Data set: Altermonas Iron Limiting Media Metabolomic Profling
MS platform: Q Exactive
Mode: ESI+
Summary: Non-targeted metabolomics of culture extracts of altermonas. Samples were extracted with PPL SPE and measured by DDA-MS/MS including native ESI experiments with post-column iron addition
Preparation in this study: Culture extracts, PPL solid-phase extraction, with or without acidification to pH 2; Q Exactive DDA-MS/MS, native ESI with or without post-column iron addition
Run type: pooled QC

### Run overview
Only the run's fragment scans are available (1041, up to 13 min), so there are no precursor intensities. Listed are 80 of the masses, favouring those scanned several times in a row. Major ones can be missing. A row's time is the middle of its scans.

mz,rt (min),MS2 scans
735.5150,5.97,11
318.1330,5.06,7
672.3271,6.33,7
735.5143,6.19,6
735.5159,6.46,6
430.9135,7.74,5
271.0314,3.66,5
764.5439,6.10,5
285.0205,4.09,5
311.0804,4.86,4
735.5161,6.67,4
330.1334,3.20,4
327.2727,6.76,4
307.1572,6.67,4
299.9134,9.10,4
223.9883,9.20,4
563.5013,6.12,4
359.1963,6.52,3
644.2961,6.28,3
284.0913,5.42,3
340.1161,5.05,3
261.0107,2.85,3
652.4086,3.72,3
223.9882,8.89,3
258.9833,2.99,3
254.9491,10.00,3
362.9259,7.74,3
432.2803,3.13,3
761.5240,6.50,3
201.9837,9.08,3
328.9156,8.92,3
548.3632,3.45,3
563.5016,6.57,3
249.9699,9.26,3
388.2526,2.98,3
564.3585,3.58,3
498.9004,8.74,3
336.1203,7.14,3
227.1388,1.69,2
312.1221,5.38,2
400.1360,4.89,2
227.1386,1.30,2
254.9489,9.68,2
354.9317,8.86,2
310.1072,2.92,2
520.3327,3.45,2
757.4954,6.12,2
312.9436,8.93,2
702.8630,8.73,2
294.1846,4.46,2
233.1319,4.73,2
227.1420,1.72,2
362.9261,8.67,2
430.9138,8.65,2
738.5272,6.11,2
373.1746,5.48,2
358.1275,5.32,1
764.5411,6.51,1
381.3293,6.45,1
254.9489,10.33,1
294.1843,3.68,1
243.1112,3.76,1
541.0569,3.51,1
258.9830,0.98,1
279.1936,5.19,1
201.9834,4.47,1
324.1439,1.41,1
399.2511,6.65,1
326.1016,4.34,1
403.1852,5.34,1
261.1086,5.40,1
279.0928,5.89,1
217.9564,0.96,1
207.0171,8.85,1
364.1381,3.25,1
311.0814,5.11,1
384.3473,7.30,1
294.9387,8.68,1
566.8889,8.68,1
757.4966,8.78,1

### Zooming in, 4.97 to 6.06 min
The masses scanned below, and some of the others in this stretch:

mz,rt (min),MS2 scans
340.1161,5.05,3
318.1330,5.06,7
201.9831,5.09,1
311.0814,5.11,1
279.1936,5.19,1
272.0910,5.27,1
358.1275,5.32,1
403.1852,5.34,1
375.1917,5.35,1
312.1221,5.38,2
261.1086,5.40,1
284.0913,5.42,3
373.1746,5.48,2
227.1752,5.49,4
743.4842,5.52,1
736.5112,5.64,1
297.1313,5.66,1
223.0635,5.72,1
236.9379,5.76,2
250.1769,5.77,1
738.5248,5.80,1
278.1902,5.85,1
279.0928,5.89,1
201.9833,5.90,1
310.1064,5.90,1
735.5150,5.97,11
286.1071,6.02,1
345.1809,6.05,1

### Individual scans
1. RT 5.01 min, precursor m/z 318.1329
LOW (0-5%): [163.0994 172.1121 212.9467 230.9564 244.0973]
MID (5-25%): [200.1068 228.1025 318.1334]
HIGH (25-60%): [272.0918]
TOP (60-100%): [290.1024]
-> Likely formula C17H19NO5 ([M+H]+, ion C17H20NO5+). (p = 0.86).
Assigned peaks:
  200.1068 C13H14NO+
  228.1025 C14H14NO2+
  272.0918 C15H14NO4+
  290.1024 C15H16NO5+
  318.1334 C17H20NO5+ (precursor)

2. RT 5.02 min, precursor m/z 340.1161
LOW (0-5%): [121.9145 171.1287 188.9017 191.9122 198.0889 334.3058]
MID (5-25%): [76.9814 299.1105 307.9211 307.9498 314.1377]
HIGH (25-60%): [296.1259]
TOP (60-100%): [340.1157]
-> Comes out with scan 1, and the two masses fit one molecule, C17H19NO5, as [M+H]+ there and [M+Na]+ here. The ion is then C17H19NNaO5+.
Assigned peaks:
  198.0889 C11H13NNaO+
  296.1259 C16H19NNaO3+
  340.1157 C17H19NNaO5+ (precursor)

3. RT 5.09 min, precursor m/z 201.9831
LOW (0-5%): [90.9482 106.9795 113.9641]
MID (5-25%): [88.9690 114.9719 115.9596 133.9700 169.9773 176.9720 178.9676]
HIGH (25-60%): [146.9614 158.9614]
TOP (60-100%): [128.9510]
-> Likely inorganic or metal-containing ion. (p = 0.80)

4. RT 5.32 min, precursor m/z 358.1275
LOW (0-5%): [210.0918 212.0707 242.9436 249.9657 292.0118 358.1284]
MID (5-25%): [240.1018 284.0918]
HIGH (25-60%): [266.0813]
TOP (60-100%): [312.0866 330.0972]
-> Likely formula C19H19NO6 ([M+H]+, ion C19H20NO6+). (p = 0.87).
Assigned peaks:
  240.1018 C15H14NO2+
  266.0813 C16H12NO3+
  284.0918 C16H14NO4+
  312.0866 C17H14NO5+
  330.0972 C17H16NO6+
  358.1284 C19H20NO6+ (precursor)
Possible structures for C19H19NO6 [M+H]+ (probability):
  0.10 CCOC(=O)c1cn2c(cc1=O)-c1cc3c(cc1CC2)OCC(O)CO3
  0.90 other

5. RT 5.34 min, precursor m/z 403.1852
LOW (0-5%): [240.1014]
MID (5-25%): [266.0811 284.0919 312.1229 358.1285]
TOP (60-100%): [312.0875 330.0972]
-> Losses from the precursor: C2H7N to 358.1285, C3H9NO2 to 312.1229.

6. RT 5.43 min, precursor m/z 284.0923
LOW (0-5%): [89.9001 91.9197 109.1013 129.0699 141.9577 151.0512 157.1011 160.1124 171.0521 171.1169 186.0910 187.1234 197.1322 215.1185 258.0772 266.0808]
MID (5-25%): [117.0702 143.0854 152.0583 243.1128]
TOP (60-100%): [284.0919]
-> Fragments with one fitting formula: 157.1011 C12H13+, 143.0854 C11H11+, 129.0699 C10H9+, 117.0702 C9H9+.

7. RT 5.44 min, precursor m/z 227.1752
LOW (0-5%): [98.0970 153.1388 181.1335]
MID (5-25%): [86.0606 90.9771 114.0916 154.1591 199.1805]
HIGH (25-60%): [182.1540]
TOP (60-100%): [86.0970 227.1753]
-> [M+H]+ of C12H22N2O2; a weak lead is Cyclo(L-leucyl-leucyl), CC(C)CC1NC(=O)C(CC(C)C)NC1=O or something close to it. (p = 0.52). Class: Carboxylic acids and derivatives.
Assigned peaks:
  86.0606 C4H8NO+
  86.0970 C5H12N+
  114.0916 C6H12NO+
  154.1591 C10H20N+
  182.1540 C11H20NO+
  199.1805 C11H23N2O+
  227.1753 C12H23N2O2+ (precursor)
Possible structures for C12H22N2O2 [M+H]+ (probability):
  0.31 Cyclo(L-leucyl-leucyl), CC(C)CC1NC(=O)C(CC(C)C)NC1=O
  0.04 Cyclo-(Leu-Ile), CCC(C)C1N=C(O)C(CC(C)C)N=C1O
  0.65 other

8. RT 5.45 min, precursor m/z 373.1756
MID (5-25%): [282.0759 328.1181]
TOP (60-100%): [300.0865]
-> Likely formula C20H24N2O5 ([M+H]+, ion C20H25N2O5+). This scan alone may not settle the call. (p = 0.87).
Assigned peaks:
  300.0865 C16H14NO5+
  328.1181 C18H18NO5+
Possible structures for C20H24N2O5 [M+H]+ (probability):
  0.18 O=C(O)C(Cc1ccccc1)NC(=O)C1CCCN1Cc1ccc(CO)o1 (in silico)
  0.82 other

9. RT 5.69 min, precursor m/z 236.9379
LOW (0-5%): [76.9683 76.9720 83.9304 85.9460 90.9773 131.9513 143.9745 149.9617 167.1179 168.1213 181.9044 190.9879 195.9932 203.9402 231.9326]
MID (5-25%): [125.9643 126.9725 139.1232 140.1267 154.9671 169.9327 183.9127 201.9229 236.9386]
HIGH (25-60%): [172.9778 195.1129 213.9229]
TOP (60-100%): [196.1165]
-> Likely inorganic or metal-containing ion. (p = 0.80)

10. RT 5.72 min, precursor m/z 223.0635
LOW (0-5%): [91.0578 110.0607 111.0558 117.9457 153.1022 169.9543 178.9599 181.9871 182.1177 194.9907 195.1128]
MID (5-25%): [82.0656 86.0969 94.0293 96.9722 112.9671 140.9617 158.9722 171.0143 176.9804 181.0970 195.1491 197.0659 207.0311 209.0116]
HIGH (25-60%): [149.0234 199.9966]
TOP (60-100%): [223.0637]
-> Fragments with one fitting formula: 111.0558 C5H7N2O+, 110.0607 C6H8NO+, 94.0293 C5H4NO+, 82.0656 C5H8N+.

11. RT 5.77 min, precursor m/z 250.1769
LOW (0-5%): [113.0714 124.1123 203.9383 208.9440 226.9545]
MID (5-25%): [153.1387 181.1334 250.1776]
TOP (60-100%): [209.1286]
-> Ion formula probably C13H25NNaO2+. Another ion of the same compound would help confirm this. Some main peaks are unassigned, so the spectrum may be mixed.

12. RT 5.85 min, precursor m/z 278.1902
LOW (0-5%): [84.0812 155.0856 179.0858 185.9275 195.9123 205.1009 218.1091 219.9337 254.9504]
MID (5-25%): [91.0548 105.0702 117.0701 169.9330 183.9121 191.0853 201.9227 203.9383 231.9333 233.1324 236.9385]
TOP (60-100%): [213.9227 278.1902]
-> The ion is C20H24N+. Some main peaks are unassigned, so the spectrum may be mixed.

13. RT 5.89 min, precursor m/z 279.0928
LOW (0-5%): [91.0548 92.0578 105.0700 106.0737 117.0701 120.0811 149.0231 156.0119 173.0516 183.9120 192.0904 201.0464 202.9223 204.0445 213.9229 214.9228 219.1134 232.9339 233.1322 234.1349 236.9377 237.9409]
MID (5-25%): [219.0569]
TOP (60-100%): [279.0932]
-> The ion is C18H16OP+.

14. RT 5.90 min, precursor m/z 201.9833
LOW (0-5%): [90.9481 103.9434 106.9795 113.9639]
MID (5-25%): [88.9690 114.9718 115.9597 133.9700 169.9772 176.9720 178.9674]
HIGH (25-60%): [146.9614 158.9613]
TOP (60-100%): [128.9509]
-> Likely inorganic or metal-containing ion. (p = 0.80)

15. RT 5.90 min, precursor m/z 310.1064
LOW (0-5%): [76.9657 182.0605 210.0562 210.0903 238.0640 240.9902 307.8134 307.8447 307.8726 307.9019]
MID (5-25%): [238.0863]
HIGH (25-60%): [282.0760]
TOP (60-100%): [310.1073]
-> Ion formula probably C18H16NO4+. (p = 0.58).
Assigned peaks:
  182.0605 C12H8NO+
  210.0562 C13H8NO2+
  238.0863 C15H12NO2+
  282.0760 C16H12NO4+
  310.1073 C18H16NO4+ (precursor)

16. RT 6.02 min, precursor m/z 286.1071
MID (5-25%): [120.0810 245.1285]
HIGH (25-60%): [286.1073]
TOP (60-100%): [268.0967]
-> Ion formula probably C16H16NO4+. (p = 0.77).
Assigned peaks:
  120.0810 C8H10N+
  268.0967 C16H14NO3+
  286.1073 C16H16NO4+ (precursor)

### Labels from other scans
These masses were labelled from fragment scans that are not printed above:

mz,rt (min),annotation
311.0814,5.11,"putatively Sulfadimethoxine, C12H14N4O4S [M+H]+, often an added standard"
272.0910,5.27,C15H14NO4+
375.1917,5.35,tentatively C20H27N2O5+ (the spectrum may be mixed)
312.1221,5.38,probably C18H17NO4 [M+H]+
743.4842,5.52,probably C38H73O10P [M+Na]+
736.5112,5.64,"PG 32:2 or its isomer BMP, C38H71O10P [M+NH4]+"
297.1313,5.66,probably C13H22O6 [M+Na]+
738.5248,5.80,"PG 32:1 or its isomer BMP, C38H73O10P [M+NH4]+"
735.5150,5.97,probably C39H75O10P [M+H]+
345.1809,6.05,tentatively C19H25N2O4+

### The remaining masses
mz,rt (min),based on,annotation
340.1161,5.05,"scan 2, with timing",probably [M+Na]+ of the molecule that gives 318.1330 (C17H19NO5)
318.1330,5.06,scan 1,probably C17H19NO5 [M+H]+
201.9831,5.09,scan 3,probably an inorganic or metal-containing ion
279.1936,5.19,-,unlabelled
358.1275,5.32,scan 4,probably C19H19NO6 [M+H]+
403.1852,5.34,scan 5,unlabelled
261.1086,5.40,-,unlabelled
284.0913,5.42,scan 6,unlabelled
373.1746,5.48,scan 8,probably C20H24N2O5 [M+H]+
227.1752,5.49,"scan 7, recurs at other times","tentatively Cyclo(L-leucyl-leucyl) or an isomer, C12H22N2O2 [M+H]+ (perhaps background, or a peak's tail)"
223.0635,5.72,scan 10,unlabelled
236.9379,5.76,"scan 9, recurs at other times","probably an inorganic or metal-containing ion (perhaps background, or a peak's tail)"
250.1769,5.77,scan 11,tentatively C13H25NNaO2+ (the spectrum may be mixed)
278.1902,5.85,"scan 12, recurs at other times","probably C20H24N+ (the spectrum may be mixed) (perhaps background, or a peak's tail)"
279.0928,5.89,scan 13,probably C18H16OP+
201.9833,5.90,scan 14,probably an inorganic or metal-containing ion
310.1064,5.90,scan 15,tentatively C18H16NO4+
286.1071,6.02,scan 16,tentatively C16H16NO4+

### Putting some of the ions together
- At 5.06 min, 2 masses probably come from one molecule, C17H19NO5: 318.1330 [M+H]+ and 340.1161 [M+Na]+.